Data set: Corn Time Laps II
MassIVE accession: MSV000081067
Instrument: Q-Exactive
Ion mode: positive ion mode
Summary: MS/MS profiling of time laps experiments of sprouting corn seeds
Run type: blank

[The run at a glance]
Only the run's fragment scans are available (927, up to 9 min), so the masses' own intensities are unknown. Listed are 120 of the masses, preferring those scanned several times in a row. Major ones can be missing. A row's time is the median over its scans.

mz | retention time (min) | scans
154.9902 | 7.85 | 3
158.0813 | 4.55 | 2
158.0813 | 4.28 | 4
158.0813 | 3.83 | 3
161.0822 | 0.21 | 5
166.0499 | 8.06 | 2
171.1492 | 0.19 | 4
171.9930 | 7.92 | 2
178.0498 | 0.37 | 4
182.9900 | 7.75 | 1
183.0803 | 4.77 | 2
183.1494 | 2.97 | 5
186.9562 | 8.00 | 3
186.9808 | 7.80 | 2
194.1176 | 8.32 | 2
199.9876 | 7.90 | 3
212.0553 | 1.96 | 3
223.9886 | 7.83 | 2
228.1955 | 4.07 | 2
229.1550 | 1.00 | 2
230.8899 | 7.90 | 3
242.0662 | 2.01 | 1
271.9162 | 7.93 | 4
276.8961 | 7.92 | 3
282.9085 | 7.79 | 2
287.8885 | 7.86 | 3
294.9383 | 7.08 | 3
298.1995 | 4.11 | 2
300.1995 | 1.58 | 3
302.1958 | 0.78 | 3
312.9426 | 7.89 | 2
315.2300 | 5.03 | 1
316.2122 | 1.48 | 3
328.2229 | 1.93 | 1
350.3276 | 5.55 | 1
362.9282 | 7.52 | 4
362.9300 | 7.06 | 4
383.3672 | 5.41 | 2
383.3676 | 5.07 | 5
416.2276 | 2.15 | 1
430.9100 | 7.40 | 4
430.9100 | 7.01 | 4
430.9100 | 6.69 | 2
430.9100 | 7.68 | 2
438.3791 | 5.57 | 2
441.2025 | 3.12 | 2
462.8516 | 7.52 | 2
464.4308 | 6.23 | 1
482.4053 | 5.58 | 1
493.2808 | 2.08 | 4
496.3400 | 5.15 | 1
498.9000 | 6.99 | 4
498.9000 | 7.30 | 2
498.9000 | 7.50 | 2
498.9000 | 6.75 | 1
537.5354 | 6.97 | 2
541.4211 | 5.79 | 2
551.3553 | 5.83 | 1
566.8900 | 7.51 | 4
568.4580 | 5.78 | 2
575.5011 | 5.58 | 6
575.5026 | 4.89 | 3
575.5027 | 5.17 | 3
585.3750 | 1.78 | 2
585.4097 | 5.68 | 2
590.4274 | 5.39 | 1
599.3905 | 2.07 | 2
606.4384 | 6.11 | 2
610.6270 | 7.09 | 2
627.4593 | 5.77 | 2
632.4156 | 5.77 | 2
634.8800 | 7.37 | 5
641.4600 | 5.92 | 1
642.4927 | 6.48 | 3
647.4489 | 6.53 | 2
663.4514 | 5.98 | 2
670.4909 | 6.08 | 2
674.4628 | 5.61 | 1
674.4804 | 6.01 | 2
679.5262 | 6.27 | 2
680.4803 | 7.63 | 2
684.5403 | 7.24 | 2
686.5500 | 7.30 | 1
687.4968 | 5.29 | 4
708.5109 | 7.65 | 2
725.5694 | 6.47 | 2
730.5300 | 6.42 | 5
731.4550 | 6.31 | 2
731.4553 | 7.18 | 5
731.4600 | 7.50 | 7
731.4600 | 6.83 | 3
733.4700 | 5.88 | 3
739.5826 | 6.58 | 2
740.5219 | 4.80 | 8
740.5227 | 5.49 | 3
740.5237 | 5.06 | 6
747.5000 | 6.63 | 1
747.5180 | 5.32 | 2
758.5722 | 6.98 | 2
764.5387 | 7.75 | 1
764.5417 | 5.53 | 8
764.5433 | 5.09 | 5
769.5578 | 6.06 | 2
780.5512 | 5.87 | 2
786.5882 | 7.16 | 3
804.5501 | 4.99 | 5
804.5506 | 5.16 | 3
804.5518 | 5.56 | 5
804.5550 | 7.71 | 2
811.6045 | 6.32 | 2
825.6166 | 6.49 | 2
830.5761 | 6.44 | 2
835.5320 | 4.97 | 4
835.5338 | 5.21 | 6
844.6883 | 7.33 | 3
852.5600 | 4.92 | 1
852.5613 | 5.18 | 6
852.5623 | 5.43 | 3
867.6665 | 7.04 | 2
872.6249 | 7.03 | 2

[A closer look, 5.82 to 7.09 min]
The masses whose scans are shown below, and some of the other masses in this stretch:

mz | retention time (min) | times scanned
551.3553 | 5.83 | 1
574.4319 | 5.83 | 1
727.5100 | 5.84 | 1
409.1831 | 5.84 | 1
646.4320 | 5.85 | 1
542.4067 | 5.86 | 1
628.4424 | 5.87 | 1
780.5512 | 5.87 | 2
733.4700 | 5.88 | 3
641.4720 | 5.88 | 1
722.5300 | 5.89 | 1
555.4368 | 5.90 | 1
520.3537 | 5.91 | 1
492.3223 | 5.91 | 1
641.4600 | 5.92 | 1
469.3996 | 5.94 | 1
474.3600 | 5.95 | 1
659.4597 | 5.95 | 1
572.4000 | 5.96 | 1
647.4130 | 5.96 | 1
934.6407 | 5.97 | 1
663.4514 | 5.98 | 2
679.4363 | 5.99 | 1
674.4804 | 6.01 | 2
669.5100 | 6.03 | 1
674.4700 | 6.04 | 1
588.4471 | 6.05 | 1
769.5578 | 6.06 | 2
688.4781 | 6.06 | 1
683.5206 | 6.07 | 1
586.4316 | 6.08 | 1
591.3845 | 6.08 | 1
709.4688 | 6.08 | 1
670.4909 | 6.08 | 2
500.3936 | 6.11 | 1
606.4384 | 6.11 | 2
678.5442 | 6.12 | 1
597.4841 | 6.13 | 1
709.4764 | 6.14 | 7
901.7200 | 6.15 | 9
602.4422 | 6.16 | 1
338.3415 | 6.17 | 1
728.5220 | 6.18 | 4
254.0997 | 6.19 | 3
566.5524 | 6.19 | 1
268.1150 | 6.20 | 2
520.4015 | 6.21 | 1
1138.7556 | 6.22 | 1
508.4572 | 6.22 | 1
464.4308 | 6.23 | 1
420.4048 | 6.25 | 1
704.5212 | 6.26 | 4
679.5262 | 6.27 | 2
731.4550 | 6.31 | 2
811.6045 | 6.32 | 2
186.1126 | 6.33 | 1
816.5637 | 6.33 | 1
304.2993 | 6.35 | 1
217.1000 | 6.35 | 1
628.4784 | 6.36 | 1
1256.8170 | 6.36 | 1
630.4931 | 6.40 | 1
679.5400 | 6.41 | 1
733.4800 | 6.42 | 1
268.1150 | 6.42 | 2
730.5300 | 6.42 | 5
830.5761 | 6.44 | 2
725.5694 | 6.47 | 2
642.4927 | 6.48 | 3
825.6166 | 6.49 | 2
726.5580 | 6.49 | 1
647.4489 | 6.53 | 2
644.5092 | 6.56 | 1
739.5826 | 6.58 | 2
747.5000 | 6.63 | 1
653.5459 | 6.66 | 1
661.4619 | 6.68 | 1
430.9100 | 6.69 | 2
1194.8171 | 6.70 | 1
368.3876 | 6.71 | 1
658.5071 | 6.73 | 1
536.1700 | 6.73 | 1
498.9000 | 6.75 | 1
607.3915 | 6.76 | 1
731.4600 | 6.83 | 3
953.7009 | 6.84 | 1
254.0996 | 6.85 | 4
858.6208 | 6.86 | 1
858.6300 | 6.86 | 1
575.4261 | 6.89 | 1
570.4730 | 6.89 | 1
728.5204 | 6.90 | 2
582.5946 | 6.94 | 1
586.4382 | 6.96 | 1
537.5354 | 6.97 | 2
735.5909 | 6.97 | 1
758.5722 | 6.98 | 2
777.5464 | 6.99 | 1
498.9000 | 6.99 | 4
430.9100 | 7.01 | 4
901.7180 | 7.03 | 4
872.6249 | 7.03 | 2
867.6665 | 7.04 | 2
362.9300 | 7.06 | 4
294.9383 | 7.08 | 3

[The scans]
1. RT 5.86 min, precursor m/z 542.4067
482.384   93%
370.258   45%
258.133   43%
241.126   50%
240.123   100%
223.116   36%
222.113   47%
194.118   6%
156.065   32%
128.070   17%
Ion C30H56NO7+, likely [M+H]+ of C30H55NO7; structure open.
Peak formulas, by exact mass: 482.384 = C28H52NO5+ loss of C2H4O2; 370.258 = C20H36NO5+; 258.133 = C12H20NO5+; 240.123 = C12H18NO4+; 222.113 = C12H16NO3+; 194.118 = C11H16NO2+; 156.065 = C7H10NO3+; 128.070 = C6H10NO2+

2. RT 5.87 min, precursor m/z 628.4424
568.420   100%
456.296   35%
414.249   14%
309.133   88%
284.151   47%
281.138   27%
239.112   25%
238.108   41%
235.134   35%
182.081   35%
Ion C34H62NO9+, likely [M+H]+ of C34H61NO9; structure open. This scan alone may not settle the call.
Peak formulas, by exact mass: 568.420 = C32H58NO7+ loss of C2H4O2; 456.296 = C24H42NO7+; 414.249 = C21H36NO7+; 309.133 = C16H21O6+; 284.151 = C14H22NO5+; 281.138 = C15H21O5+; 239.112 = C9H19O7+; 238.108 = C12H16NO4+; 235.134 = C14H19O3+; 182.081 = C9H12NO3+

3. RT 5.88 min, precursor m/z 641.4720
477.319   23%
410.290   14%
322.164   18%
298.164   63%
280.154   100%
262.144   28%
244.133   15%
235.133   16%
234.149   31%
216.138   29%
Ion formula probably C35H65N2O8+.
Peak formulas, by exact mass: 477.319 = C23H45N2O8+; 410.290 = C23H40NO5+; 322.164 = C17H24NO5+; 298.164 = C15H24NO5+; 280.154 = C15H22NO4+; 262.144 = C15H20NO3+; 244.133 = C15H18NO2+; 235.133 = C14H19O3+; 234.149 = C14H20NO2+; 216.138 = C14H18NO+

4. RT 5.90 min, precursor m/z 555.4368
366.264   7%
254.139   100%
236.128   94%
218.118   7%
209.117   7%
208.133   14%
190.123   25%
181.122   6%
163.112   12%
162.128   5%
Ion formula probably C31H59N2O6+.
Peak formulas, by exact mass: 366.264 = C21H36NO4+; 254.139 = C13H20NO4+; 236.128 = C13H18NO3+; 218.118 = C13H16NO2+; 209.117 = C12H17O3+; 208.133 = C12H18NO2+; 190.123 = C12H16NO+; 181.122 = C11H17O2+; 163.112 = C11H15O+; 162.128 = C11H16N+

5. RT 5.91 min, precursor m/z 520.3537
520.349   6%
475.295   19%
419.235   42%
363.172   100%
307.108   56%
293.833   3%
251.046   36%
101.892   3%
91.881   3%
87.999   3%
Tentatively bis(2,4-ditert-butylphenyl) ethyl phosphate, CCOP(=O)(Oc1ccc(C(C)(C)C)cc1C(C)(C)C)Oc1ccc(C(C)(C)C)cc1C(C)(C)C (C30H47O4P, [M+NH4]+).
Peak formulas, by exact mass: 520.349 = C30H51NO4P+ (precursor); 419.235 = C24H36O4P+; 363.172 = C20H28O4P+; 251.046 = C12H12O4P+
Candidates for C30H47O4P [M+NH4]+, with the chance of each: bis(2,4-ditert-butylphenyl) ethyl phosphate, CCOP(=O)(Oc1ccc(C(C)(C)C)cc1C(C)(C)C)Oc1ccc(C(C)(C)C)cc1C(C)(C)C: 64%; not listed: 36%

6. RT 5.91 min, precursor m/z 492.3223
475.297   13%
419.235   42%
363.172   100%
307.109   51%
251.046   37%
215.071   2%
Tentatively bis(2,4-ditert-butylphenyl) hydrogen phosphate, CC(C)(C)c1ccc(OP(=O)(O)Oc2ccc(C(C)(C)C)cc2C(C)(C)C)c(C(C)(C)C)c1 (C28H43O4P, [M+NH4]+). Likely class: Organic phosphoric acids and derivatives.
Peak formulas, by exact mass: 475.297 = C28H44O4P+ loss of NH3; 419.235 = C24H36O4P+ loss of C4H11N; 363.172 = C20H28O4P+; 307.109 = C16H20O4P+; 251.046 = C12H12O4P+
Candidates for C28H43O4P [M+NH4]+, with the chance of each: bis(2,4-ditert-butylphenyl) hydrogen phosphate, CC(C)(C)c1ccc(OP(=O)(O)Oc2ccc(C(C)(C)C)cc2C(C)(C)C)c(C(C)(C)C)c1: 64%; bis(2,6-ditert-butylphenyl) hydrogen phosphate, CC(C)(C)c1cccc(C(C)(C)C)c1OP(=O)(O)Oc1c(C(C)(C)C)cccc1C(C)(C)C: 4%; bis(3,5-ditert-butylphenyl) hydrogen phosphate, CC(C)(C)c1cc(OP(=O)(O)Oc2cc(C(C)(C)C)cc(C(C)(C)C)c2)cc(C(C)(C)C)c1: 3%; not listed: 29%

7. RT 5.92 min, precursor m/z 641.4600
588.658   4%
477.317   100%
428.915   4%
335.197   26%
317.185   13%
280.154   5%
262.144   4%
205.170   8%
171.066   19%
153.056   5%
No confident formula. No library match.

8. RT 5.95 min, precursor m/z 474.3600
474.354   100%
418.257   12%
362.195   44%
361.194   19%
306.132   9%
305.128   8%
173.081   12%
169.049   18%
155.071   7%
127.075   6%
Fragments with one fitting formula: 155.071 C8H11O3+, 127.075 C7H11O2+. No confident formula. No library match.

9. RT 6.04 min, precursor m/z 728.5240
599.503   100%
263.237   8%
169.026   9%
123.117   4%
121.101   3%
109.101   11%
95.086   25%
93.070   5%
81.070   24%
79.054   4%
Likely CCCCCC=CCC=CCCCCCCCC(=O)OCC(COP(=O)(O)OC)OC(=O)CCCCCCCC=CCC=CCCCCC or a close isomer (C40H71O8P, [M+NH4]+). Likely class: Glycerophospholipids.
Peak formulas, by exact mass: 599.503 = C39H67O4+; 263.237 = C18H31O+; 169.026 = C4H10O5P+; 123.117 = C9H15+; 109.101 = C8H13+; 95.086 = C7H11+; 93.070 = C7H9+; 81.070 = C6H9+; 79.054 = C6H7+

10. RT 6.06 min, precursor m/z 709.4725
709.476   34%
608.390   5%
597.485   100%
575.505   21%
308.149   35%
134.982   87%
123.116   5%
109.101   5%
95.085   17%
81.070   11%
Fragments with one fitting formula: 95.085 C7H11+, 81.070 C6H9+. No confident formula. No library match.

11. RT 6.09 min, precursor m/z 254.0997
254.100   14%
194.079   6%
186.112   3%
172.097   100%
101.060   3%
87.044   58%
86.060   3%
Tentatively 2-[acetyl(2-acetyloxyethyl)amino]ethyl acetate, CC(=O)OCCN(CCOC(C)=O)C(C)=O (C10H17NO5, [M+Na]+). Likely class: Carboxylic acids and derivatives.
Peak formulas, by exact mass: 254.100 = C10H17NNaO5+ (precursor); 194.079 = C8H13NNaO3+ loss of C2H4O2; 172.097 = C8H14NO3+ loss of C2H3NaO2; 87.044 = C4H7O2+
Candidates for C10H17NO5 [M+Na]+, with the chance of each: 2-[acetyl(2-acetyloxyethyl)amino]ethyl acetate, CC(=O)OCCN(CCOC(C)=O)C(C)=O: 65%; not listed: 35%

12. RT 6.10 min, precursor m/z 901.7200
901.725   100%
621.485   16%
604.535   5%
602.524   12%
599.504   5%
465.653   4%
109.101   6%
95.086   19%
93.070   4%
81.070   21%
Fragments with one fitting formula: 109.101 C8H13+, 95.086 C7H11+, 93.070 C7H9+, 81.070 C6H9+. No confident formula. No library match.

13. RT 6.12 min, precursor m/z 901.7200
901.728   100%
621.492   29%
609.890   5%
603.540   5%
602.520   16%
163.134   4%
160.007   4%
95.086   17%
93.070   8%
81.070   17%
Fragments with one fitting formula: 95.086 C7H11+, 93.070 C7H9+, 81.070 C6H9+. No confident formula. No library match.

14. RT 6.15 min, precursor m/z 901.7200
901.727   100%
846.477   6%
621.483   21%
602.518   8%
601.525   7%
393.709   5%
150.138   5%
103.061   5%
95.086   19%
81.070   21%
Fragments with one fitting formula: 95.086 C7H11+, 81.070 C6H9+. No confident formula. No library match.

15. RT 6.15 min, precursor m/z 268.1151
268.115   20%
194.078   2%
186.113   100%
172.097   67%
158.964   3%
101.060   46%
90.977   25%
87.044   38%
Ion C11H19NNaO5+, likely [M+Na]+ of C11H19NO5; structure open. Another ion of the same compound would help confirm this.
Peak formulas, by exact mass: 268.115 = C11H19NNaO5+ (precursor); 186.113 = C9H16NO3+ loss of C2H3NaO2; 172.097 = C8H14NO3+ loss of C3H5NaO2; 101.060 = C5H9O2+; 87.044 = C4H7O2+

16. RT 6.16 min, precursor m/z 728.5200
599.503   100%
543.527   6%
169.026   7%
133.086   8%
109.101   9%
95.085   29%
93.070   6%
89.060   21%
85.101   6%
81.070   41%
Tentatively CCCCCC=CCC=CCCCCCCCC(=O)OCC(COP(=O)(O)OC)OC(=O)CCCCCCCC=CCC=CCCCCC or a related isomer (C40H71O8P, [M+NH4]+). This scan alone may not settle the call.
Peak formulas, by exact mass: 599.503 = C39H67O4+; 169.026 = C4H10O5P+; 109.101 = C8H13+; 95.085 = C7H11+; 93.070 = C7H9+; 85.101 = C6H13+; 81.070 = C6H9+

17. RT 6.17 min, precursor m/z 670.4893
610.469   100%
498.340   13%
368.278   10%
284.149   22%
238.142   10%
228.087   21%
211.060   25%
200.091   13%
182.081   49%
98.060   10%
Precursor loses C2H4O2 to 610.469. Fragments with one fitting formula: 98.060 C5H8NO+. No confident formula. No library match.

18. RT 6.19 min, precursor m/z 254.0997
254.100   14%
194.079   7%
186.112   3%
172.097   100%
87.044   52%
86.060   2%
Tentatively 2-[acetyl(2-acetyloxyethyl)amino]ethyl acetate, CC(=O)OCCN(CCOC(C)=O)C(C)=O (C10H17NO5, [M+Na]+). Likely class: Carboxylic acids and derivatives.
Peak formulas, by exact mass: 254.100 = C10H17NNaO5+ (precursor); 194.079 = C8H13NNaO3+ loss of C2H4O2; 172.097 = C8H14NO3+ loss of C2H3NaO2; 87.044 = C4H7O2+
Candidates for C10H17NO5 [M+Na]+, with the chance of each: 2-[acetyl(2-acetyloxyethyl)amino]ethyl acetate, CC(=O)OCCN(CCOC(C)=O)C(C)=O: 65%; not listed: 35%

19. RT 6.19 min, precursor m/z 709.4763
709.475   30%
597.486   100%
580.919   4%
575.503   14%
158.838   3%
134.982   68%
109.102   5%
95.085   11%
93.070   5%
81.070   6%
Ion C38H71NaO8P+, likely [M+Na]+ of C38H71O8P; structure open.

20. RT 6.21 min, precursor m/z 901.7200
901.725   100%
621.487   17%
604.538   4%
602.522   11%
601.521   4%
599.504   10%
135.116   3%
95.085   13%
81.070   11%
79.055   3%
Fragments with one fitting formula: 135.116 C10H15+, 95.085 C7H11+, 81.070 C6H9+, 79.055 C6H7+. No confident formula. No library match.

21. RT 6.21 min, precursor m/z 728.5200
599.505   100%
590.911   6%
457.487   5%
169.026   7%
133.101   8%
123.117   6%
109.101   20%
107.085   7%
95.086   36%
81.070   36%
Likely CCCCCC=CCC=CCCCCCCCC(=O)OCC(COP(=O)(O)OC)OC(=O)CCCCCCCC=CCC=CCCCCC or a close isomer (C40H71O8P, [M+NH4]+).
Peak formulas, by exact mass: 599.505 = C39H67O4+; 169.026 = C4H10O5P+; 133.101 = C10H13+; 123.117 = C9H15+; 109.101 = C8H13+; 107.085 = C8H11+; 95.086 = C7H11+; 81.070 = C6H9+

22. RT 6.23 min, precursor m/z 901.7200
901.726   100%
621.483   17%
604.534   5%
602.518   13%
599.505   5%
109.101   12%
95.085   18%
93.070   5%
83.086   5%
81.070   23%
Ion formula probably C57H98NaO6+.
Peak formulas, by exact mass: 901.726 = C57H98NaO6+ (precursor); 621.483 = C39H66NaO4+; 599.505 = C39H67O4+; 109.101 = C8H13+; 95.085 = C7H11+; 93.070 = C7H9+; 83.086 = C6H11+; 81.070 = C6H9+

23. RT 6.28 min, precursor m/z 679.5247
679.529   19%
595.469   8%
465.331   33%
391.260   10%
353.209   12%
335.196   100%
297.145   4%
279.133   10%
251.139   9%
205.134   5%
Formula candidates: C39H71N2O7+, score 0.27. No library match.

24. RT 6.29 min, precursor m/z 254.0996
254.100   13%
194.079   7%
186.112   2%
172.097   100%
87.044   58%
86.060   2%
Tentatively 2-[acetyl(2-acetyloxyethyl)amino]ethyl acetate, CC(=O)OCCN(CCOC(C)=O)C(C)=O (C10H17NO5, [M+Na]+). Likely class: Carboxylic acids and derivatives.
Peak formulas, by exact mass: 254.100 = C10H17NNaO5+ (precursor); 194.079 = C8H13NNaO3+ loss of C2H4O2; 172.097 = C8H14NO3+ loss of C2H3NaO2; 87.044 = C4H7O2+
Candidates for C10H17NO5 [M+Na]+, with the chance of each: 2-[acetyl(2-acetyloxyethyl)amino]ethyl acetate, CC(=O)OCCN(CCOC(C)=O)C(C)=O: 65%; not listed: 35%

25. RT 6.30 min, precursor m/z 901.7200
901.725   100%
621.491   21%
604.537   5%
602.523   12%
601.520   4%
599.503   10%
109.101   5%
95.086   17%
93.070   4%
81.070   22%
Fragments with one fitting formula: 109.101 C8H13+, 95.086 C7H11+, 93.070 C7H9+, 81.070 C6H9+. No confident formula. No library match.

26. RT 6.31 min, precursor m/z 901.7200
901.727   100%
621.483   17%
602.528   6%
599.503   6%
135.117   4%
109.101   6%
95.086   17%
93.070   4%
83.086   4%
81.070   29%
Fragments with one fitting formula: 135.117 C10H15+, 109.101 C8H13+, 95.086 C7H11+, 93.070 C7H9+, 83.086 C6H11+, 81.070 C6H9+. No confident formula. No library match.

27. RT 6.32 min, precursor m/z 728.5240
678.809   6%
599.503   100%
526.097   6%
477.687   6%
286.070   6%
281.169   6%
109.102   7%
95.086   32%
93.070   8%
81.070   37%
Tentatively CCCCCC=CCC=CCCCCCCCC(=O)OCC(COP(=O)(O)OC)OC(=O)CCCCCCCC=CCC=CCCCCC or a related isomer (C40H71O8P, [M+NH4]+).
Peak formulas, by exact mass: 599.503 = C39H67O4+; 109.102 = C8H13+; 95.086 = C7H11+; 93.070 = C7H9+; 81.070 = C6H9+

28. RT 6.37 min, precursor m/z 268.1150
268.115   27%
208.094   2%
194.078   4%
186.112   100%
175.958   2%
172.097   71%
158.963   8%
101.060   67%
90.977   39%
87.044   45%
Ion formula probably C11H19NNaO5+. Another ion of the same compound would help confirm this.
Peak formulas, by exact mass: 268.115 = C11H19NNaO5+ (precursor); 186.112 = C9H16NO3+ loss of C2H3NaO2; 172.097 = C8H14NO3+ loss of C3H5NaO2; 101.060 = C5H9O2+; 87.044 = C4H7O2+

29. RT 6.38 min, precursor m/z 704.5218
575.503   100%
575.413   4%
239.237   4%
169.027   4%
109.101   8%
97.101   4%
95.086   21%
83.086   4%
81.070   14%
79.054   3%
Tentatively CCCCCC=CCC=CCCCCCCCC(=O)OC(COC(=O)CCCCCCCCCCCCCCC)COP(=O)(O)OC or a related isomer (C38H71O8P, [M+NH4]+).
Peak formulas, by exact mass: 575.503 = C37H67O4+; 169.027 = C4H10O5P+; 109.101 = C8H13+; 95.086 = C7H11+; 81.070 = C6H9+

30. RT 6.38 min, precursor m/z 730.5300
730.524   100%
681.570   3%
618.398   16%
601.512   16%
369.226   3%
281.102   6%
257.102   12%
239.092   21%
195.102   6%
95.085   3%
Tentatively CCCCCC=CCC=CCCCCCCCC(=O)OCC(COP(=O)(O)OC)OC(=O)CCCCCCCC=CCC=CCCCCC or a related isomer (C40H71O8P, [M+NH4]+). The selected precursor is its M+2 isotope peak.

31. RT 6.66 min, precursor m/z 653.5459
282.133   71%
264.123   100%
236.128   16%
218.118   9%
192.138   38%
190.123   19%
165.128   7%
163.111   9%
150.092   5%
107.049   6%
Formula candidates: C38H73N2O6+, score 0.62. Assuming C38H73N2O6+: fragment formulas: 282.133 C14H20NO5+, 264.123 C14H18NO4+, 236.128 C13H18NO3+, 218.118 C13H16NO2+, 192.138 C12H18NO+, 190.123 C12H16NO+, 165.128 C11H17O+, 163.111 C11H15O+, 150.092 C9H12NO+, 107.049 C7H7O+. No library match.

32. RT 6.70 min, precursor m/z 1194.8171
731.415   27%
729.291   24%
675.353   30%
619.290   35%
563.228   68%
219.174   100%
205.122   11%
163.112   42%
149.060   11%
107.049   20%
Likely Antioxidant 1010, CC(C)(C)c1cc(CCC(=O)OCC(COC(=O)CCc2cc(C(C)(C)C)c(O)c(C(C)(C)C)c2)(COC(=O)CCc2cc(C(C)(C)C)c(O)c(C(C)(C)C)c2)COC(=O)CCc2cc(C(C)(C)C)c(O)c(C(C)(C)C)c2)cc(C(C)(C)C)c1O (C73H108O12, [M+NH4]+).
Peak formulas, by exact mass: 731.415 = C44H59O9+; 729.291 = C41H45O12+; 675.353 = C40H51O9+; 219.174 = C15H23O+ (*Cc1cc(C(C)(C)C)c(O)c(C(C)(C)C)c1); 205.122 = C13H17O2+; 163.112 = C11H15O+; 149.060 = C9H9O2+; 107.049 = C7H7O+ hydroxybenzyl
Candidates for C73H108O12 [M+NH4]+, with the chance of each: Antioxidant 1010, CC(C)(C)c1cc(CCC(=O)OCC(COC(=O)CCc2cc(C(C)(C)C)c(O)c(C(C)(C)C)c2)(COC(=O)CCc2cc(C(C)(C)C)c(O)c(C(C)(C)C)c2)COC(=O)CCc2cc(C(C)(C)C)c(O)c(C(C)(C)C)c2)cc(C(C)(C)C)c1O: 85%; not listed: 15%

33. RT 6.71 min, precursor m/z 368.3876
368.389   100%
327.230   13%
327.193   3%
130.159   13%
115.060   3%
The ion is C24H50NO+. This scan alone may not settle the call.

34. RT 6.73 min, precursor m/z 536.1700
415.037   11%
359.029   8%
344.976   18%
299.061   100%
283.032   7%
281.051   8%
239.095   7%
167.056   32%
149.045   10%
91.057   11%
Reads as siloxane background ion.

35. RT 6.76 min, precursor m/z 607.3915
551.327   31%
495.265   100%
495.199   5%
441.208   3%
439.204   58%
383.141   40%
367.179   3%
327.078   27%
Ion C38H56O4P+, likely [M+H]+ of C38H55O4P; structure open.
Peak formulas, by exact mass: 551.327 = C34H48O4P+ loss of C4H8; 495.265 = C30H40O4P+; 439.204 = C26H32O4P+; 383.141 = C22H24O4P+; 327.078 = C18H16O4P+
Candidates for C38H55O4P [M+H]+, with the chance of each: CC(C)(C)c1ccc(OP(=O)(Oc2ccc(C(C)(C)C)cc2C(C)(C)C)Oc2ccc(C(C)(C)C)cc2C(C)(C)C)cc1 (in silico): 16%; (2-tert-butylphenyl) bis(2,4-ditert-butylphenyl) phosphate, CC(C)(C)c1ccc(OP(=O)(Oc2ccccc2C(C)(C)C)Oc2ccc(C(C)(C)C)cc2C(C)(C)C)c(C(C)(C)C)c1: 4%; not listed: 80%

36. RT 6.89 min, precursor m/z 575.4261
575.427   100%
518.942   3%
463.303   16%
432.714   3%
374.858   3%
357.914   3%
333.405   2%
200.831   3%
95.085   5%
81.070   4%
Ion C33H60NaO6+, likely [M+Na]+ of C33H60O6; structure open. Another ion of the same compound would help confirm this.
Peak formulas, by exact mass: 575.427 = C33H60NaO6+ (precursor); 463.303 = C25H44NaO6+; 95.085 = C7H11+; 81.070 = C6H9+

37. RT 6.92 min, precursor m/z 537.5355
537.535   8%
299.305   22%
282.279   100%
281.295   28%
Likely N-[2-(hexadecanoylamino)ethyl]hexadecanamide, CCCCCCCCCCCCCCCC(=O)NCCNC(=O)CCCCCCCCCCCCCCC or a close isomer (C34H68N2O2, [M+H]+). Likely class: Fatty Acyls.
Peak formulas, by exact mass: 537.535 = C34H69N2O2+ (precursor); 299.305 = C18H39N2O+; 282.279 = C18H36NO+; 281.295 = C18H37N2+

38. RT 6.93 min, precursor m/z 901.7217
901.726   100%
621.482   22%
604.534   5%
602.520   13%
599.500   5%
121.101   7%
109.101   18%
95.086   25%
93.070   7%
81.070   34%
Ion formula probably C57H98NaO6+.
Peak formulas, by exact mass: 901.726 = C57H98NaO6+ (precursor); 599.500 = C37H68NaO4+; 121.101 = C9H13+; 109.101 = C8H13+; 95.086 = C7H11+; 93.070 = C7H9+; 81.070 = C6H9+

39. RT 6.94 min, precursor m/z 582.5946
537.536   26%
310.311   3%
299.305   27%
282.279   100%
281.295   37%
Tentatively N-[2-(hexadecanoylamino)ethyl]octadecanamide, CCCCCCCCCCCCCCCCCC(=O)NCCNC(=O)CCCCCCCCCCCCCCC or a related isomer (C36H72N2O2, [M+NH4]+).
Peak formulas, by exact mass: 537.536 = C34H69N2O2+ loss of C2H7N; 299.305 = C18H39N2O+; 282.279 = C18H36NO+; 281.295 = C18H37N2+

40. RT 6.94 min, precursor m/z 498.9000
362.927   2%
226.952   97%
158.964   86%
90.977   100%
Reads as salt cluster ion.

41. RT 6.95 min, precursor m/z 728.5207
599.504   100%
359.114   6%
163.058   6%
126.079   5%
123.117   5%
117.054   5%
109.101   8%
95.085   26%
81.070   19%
Tentatively CCCCCC=CCC=CCCCCCCCC(=O)OCC(COP(=O)(O)OC)OC(=O)CCCCCCCC=CCC=CCCCCC or a related isomer (C40H71O8P, [M+NH4]+). This scan alone may not settle the call.
Peak formulas, by exact mass: 599.504 = C39H67O4+; 123.117 = C9H15+; 117.054 = C5H9O3+; 109.101 = C8H13+; 95.085 = C7H11+; 81.070 = C6H9+

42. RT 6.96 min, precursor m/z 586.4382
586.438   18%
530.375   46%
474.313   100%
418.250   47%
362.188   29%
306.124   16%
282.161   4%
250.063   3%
Ion C36H61NO3P+, likely [M+H]+ of C36H60NO3P; structure open. Likely class: Benzene and substituted derivatives.
Peak formulas, by exact mass: 586.438 = C36H61NO3P+ (precursor); 530.375 = C32H53NO3P+ loss of C4H8; 474.313 = C28H45NO3P+; 418.250 = C24H37NO3P+; 362.188 = C20H29NO3P+; 306.124 = C16H21NO3P+
Candidates for C36H60NO3P [M+H]+, with the chance of each: CCCCN(CCCC)P(=O)(Oc1ccc(C(C)(C)C)cc1C(C)(C)C)Oc1ccc(C(C)(C)C)cc1C(C)(C)C (in silico): 11%; CC(C)(C)c1cc(C(C)(C)C)c(OP(N)(=O)Oc2c(C(C)(C)C)cc(C(C)(C)C)cc2C(C)(C)C)c(C(C)(C)C)c1 (in silico): 3%; not listed: 86%

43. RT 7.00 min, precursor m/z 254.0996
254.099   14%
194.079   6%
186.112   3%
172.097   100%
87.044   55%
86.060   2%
Tentatively 2-[acetyl(2-acetyloxyethyl)amino]ethyl acetate, CC(=O)OCCN(CCOC(C)=O)C(C)=O (C10H17NO5, [M+Na]+).
Peak formulas, by exact mass: 254.099 = C10H17NNaO5+ (precursor); 194.079 = C8H13NNaO3+ loss of C2H4O2; 172.097 = C8H14NO3+ loss of C2H3NaO2; 87.044 = C4H7O2+
Candidates for C10H17NO5 [M+Na]+, with the chance of each: 2-[acetyl(2-acetyloxyethyl)amino]ethyl acetate, CC(=O)OCCN(CCOC(C)=O)C(C)=O: 65%; not listed: 35%

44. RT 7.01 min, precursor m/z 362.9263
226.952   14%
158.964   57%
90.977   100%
Reads as salt cluster ion.

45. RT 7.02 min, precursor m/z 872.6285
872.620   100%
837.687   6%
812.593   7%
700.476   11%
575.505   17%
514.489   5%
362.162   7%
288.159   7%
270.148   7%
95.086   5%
Fragments with one fitting formula: 95.086 C7H11+. No confident formula. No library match.

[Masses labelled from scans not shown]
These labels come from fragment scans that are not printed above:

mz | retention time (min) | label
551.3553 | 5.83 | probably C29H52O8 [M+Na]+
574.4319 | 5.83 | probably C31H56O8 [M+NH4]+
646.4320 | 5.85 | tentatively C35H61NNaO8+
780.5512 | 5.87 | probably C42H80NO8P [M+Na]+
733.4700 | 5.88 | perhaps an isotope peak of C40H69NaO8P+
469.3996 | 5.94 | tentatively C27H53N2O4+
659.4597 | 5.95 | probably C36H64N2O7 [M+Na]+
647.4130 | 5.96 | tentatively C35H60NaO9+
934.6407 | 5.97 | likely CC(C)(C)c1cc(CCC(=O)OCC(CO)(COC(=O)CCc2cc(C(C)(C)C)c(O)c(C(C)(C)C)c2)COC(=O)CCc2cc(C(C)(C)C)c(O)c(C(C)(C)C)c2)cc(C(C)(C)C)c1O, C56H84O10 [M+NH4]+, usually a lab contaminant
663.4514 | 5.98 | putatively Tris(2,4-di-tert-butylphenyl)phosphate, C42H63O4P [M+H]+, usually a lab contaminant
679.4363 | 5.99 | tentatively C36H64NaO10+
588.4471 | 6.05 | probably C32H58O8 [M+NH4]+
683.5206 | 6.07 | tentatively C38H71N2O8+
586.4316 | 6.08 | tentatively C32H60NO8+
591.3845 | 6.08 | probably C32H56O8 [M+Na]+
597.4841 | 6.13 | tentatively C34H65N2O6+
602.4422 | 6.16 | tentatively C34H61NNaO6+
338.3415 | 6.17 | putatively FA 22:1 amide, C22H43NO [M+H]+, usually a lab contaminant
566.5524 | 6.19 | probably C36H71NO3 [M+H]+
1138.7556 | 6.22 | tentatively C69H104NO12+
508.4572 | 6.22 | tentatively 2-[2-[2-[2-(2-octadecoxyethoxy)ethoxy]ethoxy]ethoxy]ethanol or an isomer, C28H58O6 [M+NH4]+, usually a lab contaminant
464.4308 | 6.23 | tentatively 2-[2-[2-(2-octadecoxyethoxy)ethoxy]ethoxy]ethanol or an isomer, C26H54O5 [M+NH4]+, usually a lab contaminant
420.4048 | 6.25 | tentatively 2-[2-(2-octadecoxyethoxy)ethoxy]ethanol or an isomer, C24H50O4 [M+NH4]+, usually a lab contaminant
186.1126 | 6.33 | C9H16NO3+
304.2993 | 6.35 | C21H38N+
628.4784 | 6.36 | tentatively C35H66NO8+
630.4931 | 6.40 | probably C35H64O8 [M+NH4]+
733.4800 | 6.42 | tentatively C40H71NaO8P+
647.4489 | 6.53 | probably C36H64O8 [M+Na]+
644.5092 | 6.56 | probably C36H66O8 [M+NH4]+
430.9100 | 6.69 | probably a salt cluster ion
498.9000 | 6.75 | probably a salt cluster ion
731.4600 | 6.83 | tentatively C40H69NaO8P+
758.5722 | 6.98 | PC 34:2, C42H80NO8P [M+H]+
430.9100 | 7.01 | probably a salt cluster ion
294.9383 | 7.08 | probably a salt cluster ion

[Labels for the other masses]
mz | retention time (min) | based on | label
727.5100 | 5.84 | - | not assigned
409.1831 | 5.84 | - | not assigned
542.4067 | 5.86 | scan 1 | probably C30H55NO7 [M+H]+
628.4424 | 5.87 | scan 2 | probably C34H61NO9 [M+H]+
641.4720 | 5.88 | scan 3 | tentatively C35H65N2O8+
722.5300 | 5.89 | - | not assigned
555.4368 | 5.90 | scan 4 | tentatively C31H59N2O6+
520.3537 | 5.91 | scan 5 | tentatively bis(2,4-ditert-butylphenyl) ethyl phosphate, C30H47O4P [M+NH4]+, usually a lab contaminant
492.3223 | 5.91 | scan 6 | tentatively bis(2,4-ditert-butylphenyl) hydrogen phosphate, C28H43O4P [M+NH4]+, usually a lab contaminant
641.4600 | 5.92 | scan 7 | not assigned
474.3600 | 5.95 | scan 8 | not assigned
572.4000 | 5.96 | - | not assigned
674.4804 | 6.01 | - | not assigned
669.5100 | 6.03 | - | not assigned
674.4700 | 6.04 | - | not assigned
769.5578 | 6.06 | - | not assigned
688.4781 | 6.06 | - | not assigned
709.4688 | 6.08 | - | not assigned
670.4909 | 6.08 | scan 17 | not assigned
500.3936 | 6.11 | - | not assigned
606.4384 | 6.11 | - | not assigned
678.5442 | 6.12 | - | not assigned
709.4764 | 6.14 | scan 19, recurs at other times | probably C38H71O8P [M+Na]+ (perhaps background, or a peak's tail)
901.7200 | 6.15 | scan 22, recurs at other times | tentatively C57H98NaO6+ (perhaps background, or a peak's tail)
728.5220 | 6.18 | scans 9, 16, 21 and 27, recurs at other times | likely CCCCCC=CCC=CCCCCCCCC(=O)OCC(COP(=O)(O)OC)OC(=O)CCCCCCCC=CCC=CCCCCC or an isomer, C40H71O8P [M+NH4]+ (perhaps background, or a peak's tail)
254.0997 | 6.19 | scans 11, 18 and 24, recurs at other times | tentatively 2-[acetyl(2-acetyloxyethyl)amino]ethyl acetate, C10H17NO5 [M+Na]+, usually a lab contaminant (perhaps background, or a peak's tail)
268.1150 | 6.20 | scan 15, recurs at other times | probably C11H19NO5 [M+Na]+ (perhaps background, or a peak's tail)
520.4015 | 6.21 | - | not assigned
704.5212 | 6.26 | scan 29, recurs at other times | tentatively CCCCCC=CCC=CCCCCCCCC(=O)OC(COC(=O)CCCCCCCCCCCCCCC)COP(=O)(O)OC or an isomer, C38H71O8P [M+NH4]+ (perhaps background, or a peak's tail)
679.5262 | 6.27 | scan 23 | not assigned
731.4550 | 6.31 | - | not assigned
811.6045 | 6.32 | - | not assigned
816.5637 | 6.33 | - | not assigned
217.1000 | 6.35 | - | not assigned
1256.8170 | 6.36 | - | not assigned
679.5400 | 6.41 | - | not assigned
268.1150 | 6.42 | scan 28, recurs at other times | tentatively C11H19NNaO5+ (perhaps background, or a peak's tail)
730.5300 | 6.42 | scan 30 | perhaps an isotope peak of C40H75NO8P+
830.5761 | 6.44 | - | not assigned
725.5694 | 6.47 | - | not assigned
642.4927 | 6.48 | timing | probably [M+NH4]+ of the molecule that gives 647.4489 (C36H64O8)
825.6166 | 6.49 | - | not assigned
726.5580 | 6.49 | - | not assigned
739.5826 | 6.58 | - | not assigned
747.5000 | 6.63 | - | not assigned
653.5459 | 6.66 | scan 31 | not assigned
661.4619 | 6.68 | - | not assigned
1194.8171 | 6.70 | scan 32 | likely Antioxidant 1010, C73H108O12 [M+NH4]+, usually a lab contaminant
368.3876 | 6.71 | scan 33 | probably C24H50NO+
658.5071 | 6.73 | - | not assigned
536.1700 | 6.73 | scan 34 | probably a siloxane background ion
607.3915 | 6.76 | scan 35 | probably C38H55O4P [M+H]+
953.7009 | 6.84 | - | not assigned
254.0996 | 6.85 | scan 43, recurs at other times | tentatively 2-[acetyl(2-acetyloxyethyl)amino]ethyl acetate, C10H17NO5 [M+Na]+, usually a lab contaminant (perhaps background, or a peak's tail)
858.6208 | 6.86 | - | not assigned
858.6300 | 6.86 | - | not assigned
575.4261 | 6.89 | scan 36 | probably C33H60O6 [M+Na]+
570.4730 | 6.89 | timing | probably [M+NH4]+ of the molecule that gives 575.4261 (C33H60O6)
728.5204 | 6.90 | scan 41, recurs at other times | tentatively CCCCCC=CCC=CCCCCCCCC(=O)OCC(COP(=O)(O)OC)OC(=O)CCCCCCCC=CCC=CCCCCC or an isomer, C40H71O8P [M+NH4]+ (perhaps background, or a peak's tail)
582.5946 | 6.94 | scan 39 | tentatively N-[2-(hexadecanoylamino)ethyl]octadecanamide or an isomer, C36H72N2O2 [M+NH4]+, usually a lab contaminant
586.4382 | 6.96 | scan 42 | probably C36H60NO3P [M+H]+
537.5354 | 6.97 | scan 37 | likely N-[2-(hexadecanoylamino)ethyl]hexadecanamide or an isomer, C34H68N2O2 [M+H]+, usually a lab contaminant
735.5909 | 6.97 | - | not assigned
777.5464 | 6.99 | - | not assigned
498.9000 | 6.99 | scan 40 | probably a salt cluster ion
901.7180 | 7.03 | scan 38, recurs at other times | tentatively C57H98NaO6+ (perhaps background, or a peak's tail)
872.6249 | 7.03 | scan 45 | not assigned
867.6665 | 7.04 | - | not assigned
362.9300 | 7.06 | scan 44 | probably a salt cluster ion

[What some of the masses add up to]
- At 6.53 min, 2 masses probably come from one molecule, C36H64O8: 647.4489 [M+Na]+ and 642.4927 [M+NH4]+.
- At 6.89 min, 2 masses probably come from one molecule, C33H60O6: 575.4261 [M+Na]+ and 570.4730 [M+NH4]+.